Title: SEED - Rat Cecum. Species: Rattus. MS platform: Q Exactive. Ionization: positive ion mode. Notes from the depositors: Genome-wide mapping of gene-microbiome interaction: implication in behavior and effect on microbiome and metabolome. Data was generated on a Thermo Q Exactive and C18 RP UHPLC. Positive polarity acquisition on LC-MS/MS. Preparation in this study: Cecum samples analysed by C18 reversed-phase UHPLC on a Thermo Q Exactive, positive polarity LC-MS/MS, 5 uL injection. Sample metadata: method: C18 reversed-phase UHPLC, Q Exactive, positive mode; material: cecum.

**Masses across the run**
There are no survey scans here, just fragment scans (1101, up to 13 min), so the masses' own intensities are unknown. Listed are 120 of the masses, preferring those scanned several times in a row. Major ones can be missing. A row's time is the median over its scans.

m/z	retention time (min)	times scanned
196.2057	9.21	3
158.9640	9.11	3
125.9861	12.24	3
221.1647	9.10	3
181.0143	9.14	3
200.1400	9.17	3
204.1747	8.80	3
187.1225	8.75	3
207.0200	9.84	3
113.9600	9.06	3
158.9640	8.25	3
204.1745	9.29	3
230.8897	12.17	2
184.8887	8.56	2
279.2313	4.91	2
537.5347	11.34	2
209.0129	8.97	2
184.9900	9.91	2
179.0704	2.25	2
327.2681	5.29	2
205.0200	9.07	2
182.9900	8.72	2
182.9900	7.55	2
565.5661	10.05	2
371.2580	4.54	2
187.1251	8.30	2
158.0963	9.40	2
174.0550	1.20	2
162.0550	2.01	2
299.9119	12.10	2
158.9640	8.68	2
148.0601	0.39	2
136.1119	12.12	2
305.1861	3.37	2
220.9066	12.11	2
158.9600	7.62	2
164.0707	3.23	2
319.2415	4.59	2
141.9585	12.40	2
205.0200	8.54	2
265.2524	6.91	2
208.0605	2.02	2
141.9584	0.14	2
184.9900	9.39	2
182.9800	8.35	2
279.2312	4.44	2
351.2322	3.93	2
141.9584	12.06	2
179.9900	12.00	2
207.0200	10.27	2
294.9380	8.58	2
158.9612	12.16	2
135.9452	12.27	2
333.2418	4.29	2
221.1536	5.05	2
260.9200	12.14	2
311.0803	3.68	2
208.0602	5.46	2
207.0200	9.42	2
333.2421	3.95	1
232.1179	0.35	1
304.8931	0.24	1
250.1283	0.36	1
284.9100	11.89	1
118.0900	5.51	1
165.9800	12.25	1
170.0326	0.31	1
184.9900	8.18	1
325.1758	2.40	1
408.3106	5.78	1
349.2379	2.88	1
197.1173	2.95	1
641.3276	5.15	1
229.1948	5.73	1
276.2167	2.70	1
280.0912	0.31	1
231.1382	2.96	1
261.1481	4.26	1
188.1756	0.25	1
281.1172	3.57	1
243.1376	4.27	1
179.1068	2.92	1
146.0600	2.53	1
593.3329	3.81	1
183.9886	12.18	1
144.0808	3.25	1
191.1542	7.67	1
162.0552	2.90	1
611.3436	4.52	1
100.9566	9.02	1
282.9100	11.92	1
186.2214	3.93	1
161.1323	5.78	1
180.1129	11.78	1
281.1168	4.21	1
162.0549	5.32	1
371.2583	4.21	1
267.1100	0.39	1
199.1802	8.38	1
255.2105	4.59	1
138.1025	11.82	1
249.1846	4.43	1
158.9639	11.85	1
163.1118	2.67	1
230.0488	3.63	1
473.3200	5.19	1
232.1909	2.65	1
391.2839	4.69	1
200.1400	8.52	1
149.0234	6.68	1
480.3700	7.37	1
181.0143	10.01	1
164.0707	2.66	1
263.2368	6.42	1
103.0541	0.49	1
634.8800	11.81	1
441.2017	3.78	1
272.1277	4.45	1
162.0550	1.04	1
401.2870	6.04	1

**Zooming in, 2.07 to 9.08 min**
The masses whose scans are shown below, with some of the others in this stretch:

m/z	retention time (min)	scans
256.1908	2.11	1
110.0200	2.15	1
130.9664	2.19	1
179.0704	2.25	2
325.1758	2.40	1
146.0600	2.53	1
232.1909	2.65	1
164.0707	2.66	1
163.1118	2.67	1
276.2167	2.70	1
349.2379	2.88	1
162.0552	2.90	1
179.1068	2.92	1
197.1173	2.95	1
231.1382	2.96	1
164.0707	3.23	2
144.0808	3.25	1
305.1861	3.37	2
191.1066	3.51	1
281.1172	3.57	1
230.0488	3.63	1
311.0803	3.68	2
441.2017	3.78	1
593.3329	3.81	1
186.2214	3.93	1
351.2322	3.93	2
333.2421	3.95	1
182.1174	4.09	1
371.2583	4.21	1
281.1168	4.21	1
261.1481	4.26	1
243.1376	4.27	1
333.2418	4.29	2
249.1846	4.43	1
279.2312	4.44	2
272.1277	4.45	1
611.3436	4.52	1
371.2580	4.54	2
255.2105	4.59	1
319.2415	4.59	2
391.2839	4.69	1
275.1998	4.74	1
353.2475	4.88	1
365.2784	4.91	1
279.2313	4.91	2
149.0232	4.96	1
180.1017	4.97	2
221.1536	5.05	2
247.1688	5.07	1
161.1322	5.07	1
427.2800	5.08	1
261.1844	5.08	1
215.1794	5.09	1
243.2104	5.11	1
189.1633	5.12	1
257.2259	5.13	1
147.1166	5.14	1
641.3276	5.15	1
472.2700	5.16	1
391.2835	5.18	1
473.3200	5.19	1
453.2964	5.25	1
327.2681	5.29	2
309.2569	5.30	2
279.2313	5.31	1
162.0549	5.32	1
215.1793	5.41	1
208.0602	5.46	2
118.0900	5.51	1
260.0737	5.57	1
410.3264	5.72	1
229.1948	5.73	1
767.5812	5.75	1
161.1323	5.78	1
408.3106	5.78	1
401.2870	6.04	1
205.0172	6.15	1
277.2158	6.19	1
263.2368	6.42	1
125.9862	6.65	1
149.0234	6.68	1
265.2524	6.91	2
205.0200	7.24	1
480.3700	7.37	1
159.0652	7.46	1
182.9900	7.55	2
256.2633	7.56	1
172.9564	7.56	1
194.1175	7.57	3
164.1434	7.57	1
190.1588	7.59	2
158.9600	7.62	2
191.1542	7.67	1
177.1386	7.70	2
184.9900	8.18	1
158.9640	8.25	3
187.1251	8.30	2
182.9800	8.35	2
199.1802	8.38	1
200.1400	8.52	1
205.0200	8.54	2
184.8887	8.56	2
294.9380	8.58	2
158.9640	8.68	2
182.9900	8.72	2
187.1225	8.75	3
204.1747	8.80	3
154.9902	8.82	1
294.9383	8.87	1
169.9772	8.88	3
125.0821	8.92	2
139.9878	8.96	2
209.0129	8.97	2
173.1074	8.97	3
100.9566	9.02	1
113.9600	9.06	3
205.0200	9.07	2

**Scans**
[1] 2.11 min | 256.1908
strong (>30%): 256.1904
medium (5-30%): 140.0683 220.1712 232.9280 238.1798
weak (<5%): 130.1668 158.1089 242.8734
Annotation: Composition C14H26NO3+; not identified further. This scan alone may not settle the call.

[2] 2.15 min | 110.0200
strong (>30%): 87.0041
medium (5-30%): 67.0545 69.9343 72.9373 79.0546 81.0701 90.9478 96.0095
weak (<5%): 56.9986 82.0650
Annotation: Likely inorganic or metal-containing ion. This scan alone may not settle the call.

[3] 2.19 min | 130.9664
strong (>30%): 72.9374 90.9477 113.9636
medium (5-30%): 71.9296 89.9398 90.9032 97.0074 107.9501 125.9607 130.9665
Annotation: Likely inorganic or metal-containing ion.

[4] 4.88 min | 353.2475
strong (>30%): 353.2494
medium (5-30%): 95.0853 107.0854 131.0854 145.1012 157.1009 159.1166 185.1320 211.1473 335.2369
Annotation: Composition C24H33O2+; not identified further.
Peaks:
95.0853: C7H11+
107.0854: C8H11+
131.0854: C10H11+
145.1012: C11H13+
157.1009: C12H13+
159.1166: C12H15+
185.1320: C14H17+
211.1473: C16H19+
335.2369: C24H31O+ (loss of H2O)
353.2494: C24H33O2+ precursor

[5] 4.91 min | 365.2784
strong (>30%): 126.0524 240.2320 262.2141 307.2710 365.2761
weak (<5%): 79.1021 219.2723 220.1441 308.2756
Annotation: Lauramidopropyl betaine, CCCCCCCCCCCC(=O)NCCC[N+](C)(C)CC(=O)[O-] or a close isomer (C19H38N2O3, [M+Na]+).
Peaks:
126.0524: C4H9NNaO2+
240.2320: C15H30NO+
262.2141: C15H29NNaO+
307.2710: C17H36N2NaO+ (loss of C2H2O2)
365.2761: C19H38N2NaO3+ precursor

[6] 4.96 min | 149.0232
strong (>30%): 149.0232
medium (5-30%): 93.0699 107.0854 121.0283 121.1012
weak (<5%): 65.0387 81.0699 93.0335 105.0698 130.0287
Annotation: Composition C8H5O3+; not identified further.
Peaks:
65.0387: C5H5+ (loss of C3O3)
93.0335: C6H5O+ (loss of C2O2)
121.0283: C7H5O2+ (loss of CO)
149.0232: C8H5O3+ precursor

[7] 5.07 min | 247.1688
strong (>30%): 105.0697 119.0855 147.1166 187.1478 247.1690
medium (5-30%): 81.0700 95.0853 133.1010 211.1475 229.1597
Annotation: Composition C16H23O2+; not identified further.
Peaks:
81.0700: C6H9+
95.0853: C7H11+
105.0697: C8H9+
119.0855: C9H11+
133.1010: C10H13+
147.1166: C11H15+
187.1478: C14H19+ (loss of C2H4O2)
211.1475: C16H19+ (loss of 2 H2O)
247.1690: C16H23O2+ precursor

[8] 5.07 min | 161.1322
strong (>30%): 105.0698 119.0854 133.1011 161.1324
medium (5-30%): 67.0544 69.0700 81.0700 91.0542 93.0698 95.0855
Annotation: Composition C12H17+; not identified further.
Peaks:
67.0544: C5H7+ (loss of C7H10)
69.0700: C5H9+ (loss of C7H8)
81.0700: C6H9+ (loss of C6H8)
91.0542: C7H7+ (loss of C5H10)
93.0698: C7H9+ (loss of C5H8)
95.0855: C7H11+ (loss of C5H6)
105.0698: C8H9+ (loss of C4H8)
119.0854: C9H11+ (loss of C3H6)
133.1011: C10H13+ (loss of C2H4)
161.1324: C12H17+ precursor

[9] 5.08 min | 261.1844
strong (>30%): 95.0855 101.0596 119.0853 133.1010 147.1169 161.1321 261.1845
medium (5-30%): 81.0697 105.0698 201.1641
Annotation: Composition C17H25O2+; not identified further.
Peaks:
81.0697: C6H9+
95.0855: C7H11+
101.0596: C5H9O2+
105.0698: C8H9+
119.0853: C9H11+
133.1010: C10H13+
147.1169: C11H15+
161.1321: C12H17+
201.1641: C15H21+ (loss of C2H4O2)
261.1845: C17H25O2+ precursor

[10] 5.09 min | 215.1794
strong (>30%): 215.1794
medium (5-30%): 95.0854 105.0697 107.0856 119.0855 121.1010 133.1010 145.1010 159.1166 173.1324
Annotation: Composition C16H23+; not identified further.
Peaks:
95.0854: C7H11+
105.0697: C8H9+
107.0856: C8H11+
119.0855: C9H11+ (loss of C7H12)
121.1010: C9H13+ (loss of C7H10)
133.1010: C10H13+ (loss of C6H10)
145.1010: C11H13+ (loss of C5H10)
159.1166: C12H15+ (loss of C4H8)
173.1324: C13H17+ (loss of C3H6)
215.1794: C16H23+ precursor

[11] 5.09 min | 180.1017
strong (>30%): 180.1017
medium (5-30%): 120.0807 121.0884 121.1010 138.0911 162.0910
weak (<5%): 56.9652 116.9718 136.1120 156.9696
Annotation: Composition C10H14NO2+; not identified further.
Peaks:
120.0807: C8H10N+ (loss of C2H4O2)
121.0884: C8H11N+•
121.1010: C9H13+ (loss of CHNO2)
136.1120: C9H14N+ (loss of CO2)
138.0911: C8H12NO+ (loss of C2H2O)
162.0910: C10H12NO+ (loss of H2O)
180.1017: C10H14NO2+ precursor

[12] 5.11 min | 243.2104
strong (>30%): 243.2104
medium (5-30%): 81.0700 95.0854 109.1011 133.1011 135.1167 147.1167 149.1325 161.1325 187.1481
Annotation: Composition C18H27+; not identified further.
Peaks:
81.0700: C6H9+
95.0854: C7H11+
109.1011: C8H13+
133.1011: C10H13+
135.1167: C10H15+
147.1167: C11H15+ (loss of C7H12)
149.1325: C11H17+ (loss of C7H10)
161.1325: C12H17+ (loss of C6H10)
187.1481: C14H19+ (loss of C4H8)
243.2104: C18H27+ precursor

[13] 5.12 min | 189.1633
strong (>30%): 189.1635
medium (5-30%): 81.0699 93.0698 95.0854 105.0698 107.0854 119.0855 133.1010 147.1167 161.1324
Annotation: Composition C14H21+; not identified further.
Peaks:
81.0699: C6H9+
93.0698: C7H9+ (loss of C7H12)
95.0854: C7H11+ (loss of C7H10)
105.0698: C8H9+ (loss of C6H12)
107.0854: C8H11+ (loss of C6H10)
119.0855: C9H11+ (loss of C5H10)
133.1010: C10H13+ (loss of C4H8)
147.1167: C11H15+ (loss of C3H6)
161.1324: C12H17+ (loss of C2H4)
189.1635: C14H21+ precursor

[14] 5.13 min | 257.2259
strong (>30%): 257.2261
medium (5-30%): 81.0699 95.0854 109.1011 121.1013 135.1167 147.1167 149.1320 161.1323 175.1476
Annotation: Composition C19H29+; not identified further.
Peaks:
81.0699: C6H9+
95.0854: C7H11+
109.1011: C8H13+
121.1013: C9H13+
135.1167: C10H15+
147.1167: C11H15+
149.1320: C11H17+
161.1323: C12H17+ (loss of C7H12)
175.1476: C13H19+ (loss of C6H10)
257.2261: C19H29+ precursor

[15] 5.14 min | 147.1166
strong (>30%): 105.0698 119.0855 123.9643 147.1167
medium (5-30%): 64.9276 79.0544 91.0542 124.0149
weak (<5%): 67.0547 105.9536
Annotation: Composition C11H15+; not identified further.
Peaks:
67.0547: C5H7+ (loss of C6H8)
79.0544: C6H7+ (loss of C5H8)
91.0542: C7H7+ (loss of C4H8)
105.0698: C8H9+ (loss of C3H6)
119.0855: C9H11+ (loss of C2H4)
147.1167: C11H15+ precursor

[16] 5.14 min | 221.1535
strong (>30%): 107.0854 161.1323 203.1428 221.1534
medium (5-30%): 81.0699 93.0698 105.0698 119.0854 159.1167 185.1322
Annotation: Composition C14H21O2+; not identified further.
Peaks:
81.0699: C6H9+
93.0698: C7H9+
105.0698: C8H9+
107.0854: C8H11+
119.0854: C9H11+
159.1167: C12H15+ (loss of C2H6O2)
161.1323: C12H17+ (loss of C2H4O2)
185.1322: C14H17+ (loss of 2 H2O)
203.1428: C14H19O+ (loss of H2O)
221.1534: C14H21O2+ precursor

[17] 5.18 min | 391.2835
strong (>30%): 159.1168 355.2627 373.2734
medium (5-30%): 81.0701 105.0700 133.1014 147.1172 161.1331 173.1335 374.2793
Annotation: Composition C24H39O4+; not identified further.
Peaks:
81.0701: C6H9+
105.0700: C8H9+
133.1014: C10H13+
147.1172: C11H15+
159.1168: C12H15+
161.1331: C12H17+
355.2627: C24H35O2+ (loss of 2 H2O)
373.2734: C24H37O3+ (loss of H2O)

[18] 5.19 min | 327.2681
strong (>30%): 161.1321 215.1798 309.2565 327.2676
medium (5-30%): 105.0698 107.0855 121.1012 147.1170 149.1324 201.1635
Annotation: Composition C23H35O+; not identified further.
Peaks:
105.0698: C8H9+
107.0855: C8H11+
121.1012: C9H13+
147.1170: C11H15+
149.1324: C11H17+
161.1321: C12H17+
201.1635: C15H21+
215.1798: C16H23+
309.2565: C23H33+ (loss of H2O)
327.2676: C23H35O+ precursor
Ranked candidates for C23H34O [M+H]+:
C=C1C=CCC23CCC4C(CCC5CC(O)CCC54C)C2CCC13 0.07
C#CC(C)C1CCC2C3CC=C4CC(O)CCC4(C)C3CCC12C 0.06
CC1CC(O)CC2CCC3=C4CCC5CCCCC5C4=CCC3C12 0.03
none of these 0.84

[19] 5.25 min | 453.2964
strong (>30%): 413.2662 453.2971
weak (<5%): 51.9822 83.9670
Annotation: Composition C27H42NaO4+; not identified further. Likely class: Steroids and steroid derivatives. This ion alone may not settle the call.
Peaks:
413.2662: C24H38NaO4+ (loss of C3H4)
453.2971: C27H42NaO4+ precursor

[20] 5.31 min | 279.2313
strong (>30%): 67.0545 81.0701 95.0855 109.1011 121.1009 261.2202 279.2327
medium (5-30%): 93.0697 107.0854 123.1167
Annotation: Composition C18H31O2+; not identified further.
Peaks:
67.0545: C5H7+
81.0701: C6H9+
93.0697: C7H9+
95.0855: C7H11+
107.0854: C8H11+
109.1011: C8H13+
121.1009: C9H13+
123.1167: C9H15+
261.2202: C18H29O+ (loss of H2O)
279.2327: C18H31O2+ precursor

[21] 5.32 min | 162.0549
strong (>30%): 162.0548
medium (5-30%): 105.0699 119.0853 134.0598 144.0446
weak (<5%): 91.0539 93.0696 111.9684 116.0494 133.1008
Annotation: Ion C9H8NO2+, likely [M+H]+ of C9H7NO2; structure open.
Peaks:
91.0539: C7H7+ (loss of C2HNO2)
116.0494: C8H6N+ (loss of CH2O2)
134.0598: C8H8NO+ (loss of CO)
144.0446: C9H6NO+ (loss of H2O)
162.0548: C9H8NO2+ precursor
Ranked candidates for C9H7NO2 [M+H]+:
3-hydroxy-1H-quinolin-2-one, O=c1[nH]c2ccccc2cc1O 0.04
2,8-Quinolinediol, O=c1ccc2cccc(O)c2[nH]1 0.04
quinoline-2,6-diol, Oc1ccc2nc(O)ccc2c1 0.04
2,4-Quinolinediol, Oc1cc(O)c2ccccc2n1 0.04
none of these 0.84

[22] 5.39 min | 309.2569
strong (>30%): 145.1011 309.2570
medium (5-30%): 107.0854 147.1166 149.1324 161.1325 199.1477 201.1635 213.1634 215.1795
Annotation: Composition C23H33+; not identified further. Possibly formed in the source.
Peaks:
107.0854: C8H11+
145.1011: C11H13+
147.1166: C11H15+
149.1324: C11H17+
161.1325: C12H17+
199.1477: C15H19+
201.1635: C15H21+
213.1634: C16H21+ (loss of C7H12)
215.1795: C16H23+ (loss of C7H10)
309.2570: C23H33+ precursor

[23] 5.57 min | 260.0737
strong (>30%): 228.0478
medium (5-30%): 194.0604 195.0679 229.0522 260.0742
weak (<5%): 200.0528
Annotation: Ion C14H14NO2S+, likely [M+H]+ of C14H13NO2S; structure open.
Peaks:
194.0604: C13H8NO+
200.0528: C12H10NS+ (loss of C2H4O2)
228.0478: C13H10NOS+ (loss of CH4O)
260.0742: C14H14NO2S+ precursor

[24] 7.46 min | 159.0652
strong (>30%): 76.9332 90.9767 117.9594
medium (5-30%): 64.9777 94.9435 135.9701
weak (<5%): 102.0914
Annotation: Likely inorganic or metal-containing ion.

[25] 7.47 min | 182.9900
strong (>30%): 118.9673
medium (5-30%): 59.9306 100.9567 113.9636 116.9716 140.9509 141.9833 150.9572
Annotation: Likely inorganic or metal-containing ion.

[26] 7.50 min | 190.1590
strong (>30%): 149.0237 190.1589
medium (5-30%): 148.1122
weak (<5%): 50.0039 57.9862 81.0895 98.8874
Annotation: Composition C13H20N+; not identified further. This scan alone may not settle the call.

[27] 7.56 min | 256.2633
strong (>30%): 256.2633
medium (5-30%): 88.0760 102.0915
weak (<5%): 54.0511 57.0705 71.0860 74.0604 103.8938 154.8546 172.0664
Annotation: [M+H]+ of C16H33NO; probably Palmitamide, CCCCCCCCCCCCCCCC(N)=O or a near isomer. Likely class: Fatty Acyls.
Peaks:
57.0705: C4H9+
71.0860: C5H11+
74.0604: C3H8NO+
88.0760: C4H10NO+
102.0915: C5H12NO+
256.2633: C16H34NO+ precursor

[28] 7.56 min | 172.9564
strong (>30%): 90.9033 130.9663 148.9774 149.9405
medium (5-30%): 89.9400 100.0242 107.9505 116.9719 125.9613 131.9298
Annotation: Likely inorganic or metal-containing ion.

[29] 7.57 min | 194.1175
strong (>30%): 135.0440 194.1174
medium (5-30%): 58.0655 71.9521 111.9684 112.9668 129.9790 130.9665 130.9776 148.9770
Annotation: Ion C11H16NO2+, likely [M]+ of C11H16NO2; structure open.

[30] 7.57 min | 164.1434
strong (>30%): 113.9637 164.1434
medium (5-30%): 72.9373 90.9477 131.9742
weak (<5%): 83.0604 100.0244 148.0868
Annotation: Likely inorganic or metal-containing ion.

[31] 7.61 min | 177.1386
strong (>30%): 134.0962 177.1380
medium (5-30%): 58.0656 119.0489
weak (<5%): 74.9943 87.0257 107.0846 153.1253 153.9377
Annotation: Composition C11H17N2+; not identified further. This scan alone may not settle the call.
Peaks:
58.0656: C3H8N+
107.0846: C8H11+ (loss of C3H6N2)
134.0962: C9H12N+ (loss of C2H5N)
177.1380: C11H17N2+ precursor
Ranked candidates for C11H16N2 [M+H]+:
1-methyl-3-phenylpiperazine, CN1CCNC(c2ccccc2)C1 0.14
1-(3-Methylphenyl)piperazine, Cc1cccc(N2CCNCC2)c1 0.09
1-(4-methylphenyl)piperazine, Cc1ccc(N2CCNCC2)cc1 0.03
none of these 0.74

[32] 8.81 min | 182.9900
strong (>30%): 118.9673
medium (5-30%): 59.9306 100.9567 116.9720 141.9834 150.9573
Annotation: Likely inorganic or metal-containing ion.

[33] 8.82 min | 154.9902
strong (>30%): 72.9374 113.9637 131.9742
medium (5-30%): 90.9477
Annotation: Likely inorganic or metal-containing ion.

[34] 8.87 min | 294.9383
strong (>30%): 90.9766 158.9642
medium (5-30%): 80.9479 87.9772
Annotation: Likely salt cluster ion.

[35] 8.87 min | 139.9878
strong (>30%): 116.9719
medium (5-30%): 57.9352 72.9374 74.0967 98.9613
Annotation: Likely inorganic or metal-containing ion.

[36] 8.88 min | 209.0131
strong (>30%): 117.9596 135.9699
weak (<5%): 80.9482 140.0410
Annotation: Likely inorganic or metal-containing ion. This scan alone may not settle the call.

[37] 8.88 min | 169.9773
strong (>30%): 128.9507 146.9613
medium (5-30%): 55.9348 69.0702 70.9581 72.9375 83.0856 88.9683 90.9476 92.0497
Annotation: Likely inorganic or metal-containing ion.

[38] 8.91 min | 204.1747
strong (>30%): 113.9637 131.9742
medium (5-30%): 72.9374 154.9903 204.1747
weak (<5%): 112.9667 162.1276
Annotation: Ion formula probably C14H22N+. Possibly formed in the source. Some main peaks are unassigned, so the spectrum may be mixed.

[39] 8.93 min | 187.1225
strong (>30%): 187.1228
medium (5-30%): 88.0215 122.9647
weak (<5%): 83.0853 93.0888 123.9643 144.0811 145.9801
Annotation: Ion formula probably C12H15N2+. This ion alone may not settle the call.

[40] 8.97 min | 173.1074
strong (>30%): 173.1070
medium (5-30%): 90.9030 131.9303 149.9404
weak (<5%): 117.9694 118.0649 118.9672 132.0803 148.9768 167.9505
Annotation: Likely inorganic or metal-containing ion.

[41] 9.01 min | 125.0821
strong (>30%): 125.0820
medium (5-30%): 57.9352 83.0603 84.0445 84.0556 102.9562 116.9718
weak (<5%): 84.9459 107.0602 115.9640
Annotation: Fragments with one fitting formula: 84.0556 C3H6N3+, 84.0445 C4H6NO+, 83.0603 C4H7N2+.

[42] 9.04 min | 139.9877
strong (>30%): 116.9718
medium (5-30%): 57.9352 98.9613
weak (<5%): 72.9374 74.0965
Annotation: Likely inorganic or metal-containing ion. This scan alone may not settle the call.

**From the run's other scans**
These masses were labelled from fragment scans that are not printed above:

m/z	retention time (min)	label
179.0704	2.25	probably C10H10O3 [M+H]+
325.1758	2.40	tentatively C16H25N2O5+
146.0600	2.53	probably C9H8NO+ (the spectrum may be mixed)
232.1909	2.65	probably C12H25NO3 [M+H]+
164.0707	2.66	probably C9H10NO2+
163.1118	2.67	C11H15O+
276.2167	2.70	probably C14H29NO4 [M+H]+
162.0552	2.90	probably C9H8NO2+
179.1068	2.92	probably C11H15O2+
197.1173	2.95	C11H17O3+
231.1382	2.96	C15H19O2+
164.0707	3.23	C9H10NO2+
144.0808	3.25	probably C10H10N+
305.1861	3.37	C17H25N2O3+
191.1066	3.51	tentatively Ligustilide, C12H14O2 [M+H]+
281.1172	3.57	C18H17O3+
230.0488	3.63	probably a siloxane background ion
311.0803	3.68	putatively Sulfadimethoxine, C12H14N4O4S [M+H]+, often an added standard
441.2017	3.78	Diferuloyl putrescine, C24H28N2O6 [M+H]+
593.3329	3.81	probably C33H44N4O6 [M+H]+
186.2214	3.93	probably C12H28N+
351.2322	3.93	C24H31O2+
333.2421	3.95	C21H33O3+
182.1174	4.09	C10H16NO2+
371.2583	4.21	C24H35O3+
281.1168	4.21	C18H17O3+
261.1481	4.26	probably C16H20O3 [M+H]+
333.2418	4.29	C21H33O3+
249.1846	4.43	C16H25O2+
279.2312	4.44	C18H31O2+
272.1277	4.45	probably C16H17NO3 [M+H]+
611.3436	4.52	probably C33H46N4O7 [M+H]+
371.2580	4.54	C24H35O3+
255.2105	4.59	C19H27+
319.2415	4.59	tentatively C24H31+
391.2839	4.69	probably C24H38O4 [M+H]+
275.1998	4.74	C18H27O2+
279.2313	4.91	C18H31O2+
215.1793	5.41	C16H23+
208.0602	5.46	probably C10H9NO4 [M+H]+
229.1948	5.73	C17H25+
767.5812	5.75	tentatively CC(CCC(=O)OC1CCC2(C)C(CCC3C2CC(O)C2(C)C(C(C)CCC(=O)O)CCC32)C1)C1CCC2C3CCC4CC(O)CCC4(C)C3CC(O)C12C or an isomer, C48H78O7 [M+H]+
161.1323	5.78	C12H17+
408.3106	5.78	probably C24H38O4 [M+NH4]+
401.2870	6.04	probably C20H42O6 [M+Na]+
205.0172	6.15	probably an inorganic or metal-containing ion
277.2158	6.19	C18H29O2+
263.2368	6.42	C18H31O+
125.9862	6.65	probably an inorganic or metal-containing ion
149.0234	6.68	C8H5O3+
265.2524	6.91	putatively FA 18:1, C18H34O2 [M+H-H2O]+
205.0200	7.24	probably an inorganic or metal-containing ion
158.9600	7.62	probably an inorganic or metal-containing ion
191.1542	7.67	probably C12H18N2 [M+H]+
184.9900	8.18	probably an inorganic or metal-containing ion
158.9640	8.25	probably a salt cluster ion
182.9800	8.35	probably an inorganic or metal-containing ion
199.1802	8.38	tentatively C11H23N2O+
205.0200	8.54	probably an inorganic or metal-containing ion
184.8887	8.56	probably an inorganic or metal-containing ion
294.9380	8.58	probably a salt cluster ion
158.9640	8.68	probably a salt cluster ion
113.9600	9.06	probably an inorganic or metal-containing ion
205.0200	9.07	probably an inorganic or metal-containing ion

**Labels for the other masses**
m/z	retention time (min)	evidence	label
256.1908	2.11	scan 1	probably C14H26NO3+
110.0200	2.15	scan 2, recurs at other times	probably an inorganic or metal-containing ion (perhaps background, or a peak's tail)
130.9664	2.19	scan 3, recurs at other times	probably an inorganic or metal-containing ion (perhaps background, or a peak's tail)
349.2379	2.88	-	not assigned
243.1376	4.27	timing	probably [M+H-H2O]+ of the molecule that gives 261.1481 (C16H20O3)
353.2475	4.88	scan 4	C24H33O2+
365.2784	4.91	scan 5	Lauramidopropyl betaine or an isomer, C19H38N2O3 [M+Na]+, usually a lab contaminant
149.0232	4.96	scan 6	C8H5O3+
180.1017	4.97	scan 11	C10H14NO2+
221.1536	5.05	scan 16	C14H21O2+
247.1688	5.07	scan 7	C16H23O2+
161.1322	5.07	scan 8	C12H17+
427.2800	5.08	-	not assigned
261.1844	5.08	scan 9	C17H25O2+
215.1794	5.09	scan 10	C16H23+
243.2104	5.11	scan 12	C18H27+
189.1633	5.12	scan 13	C14H21+
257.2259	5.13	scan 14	C19H29+
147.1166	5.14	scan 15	C11H15+
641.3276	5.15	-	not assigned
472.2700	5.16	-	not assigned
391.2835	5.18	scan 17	C24H39O4+
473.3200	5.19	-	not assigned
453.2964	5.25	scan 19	probably C27H42NaO4+
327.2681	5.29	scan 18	C23H35O+
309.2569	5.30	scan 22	probably C23H33+
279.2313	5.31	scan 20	C18H31O2+
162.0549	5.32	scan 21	probably C9H7NO2 [M+H]+
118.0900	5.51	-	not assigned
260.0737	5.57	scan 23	probably C14H13NO2S [M+H]+
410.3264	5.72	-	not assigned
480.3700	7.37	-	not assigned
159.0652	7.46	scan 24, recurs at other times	probably an inorganic or metal-containing ion (perhaps background, or a peak's tail)
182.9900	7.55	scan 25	probably an inorganic or metal-containing ion
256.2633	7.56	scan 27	likely Palmitamide or an isomer, C16H33NO [M+H]+, usually a lab contaminant
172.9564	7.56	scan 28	probably an inorganic or metal-containing ion
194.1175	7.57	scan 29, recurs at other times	probably C11H16NO2 [M]+ (perhaps background, or a peak's tail)
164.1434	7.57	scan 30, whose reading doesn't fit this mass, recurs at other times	not assigned (perhaps background, or a peak's tail)
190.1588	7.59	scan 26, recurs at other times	probably C13H20N+ (perhaps background, or a peak's tail)
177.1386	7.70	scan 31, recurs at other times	probably C11H17N2+ (perhaps background, or a peak's tail)
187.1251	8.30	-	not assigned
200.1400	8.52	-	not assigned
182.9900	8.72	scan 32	probably an inorganic or metal-containing ion
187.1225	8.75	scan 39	tentatively C12H15N2+
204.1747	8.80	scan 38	tentatively C14H22N+ (the spectrum may be mixed)
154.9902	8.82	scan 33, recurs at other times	probably an inorganic or metal-containing ion (perhaps background, or a peak's tail)
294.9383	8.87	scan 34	probably a salt cluster ion
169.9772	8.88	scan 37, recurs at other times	probably an inorganic or metal-containing ion (perhaps background, or a peak's tail)
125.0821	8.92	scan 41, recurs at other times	not assigned (perhaps background, or a peak's tail)
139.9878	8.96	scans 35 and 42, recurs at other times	probably an inorganic or metal-containing ion (perhaps background, or a peak's tail)
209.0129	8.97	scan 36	probably an inorganic or metal-containing ion
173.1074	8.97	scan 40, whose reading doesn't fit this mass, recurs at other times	not assigned (perhaps background, or a peak's tail)
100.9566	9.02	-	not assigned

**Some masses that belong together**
- At 4.26 min, 2 masses probably come from one molecule, C16H20O3: 261.1481 [M+H]+ and 243.1376 [M+H-H2O]+.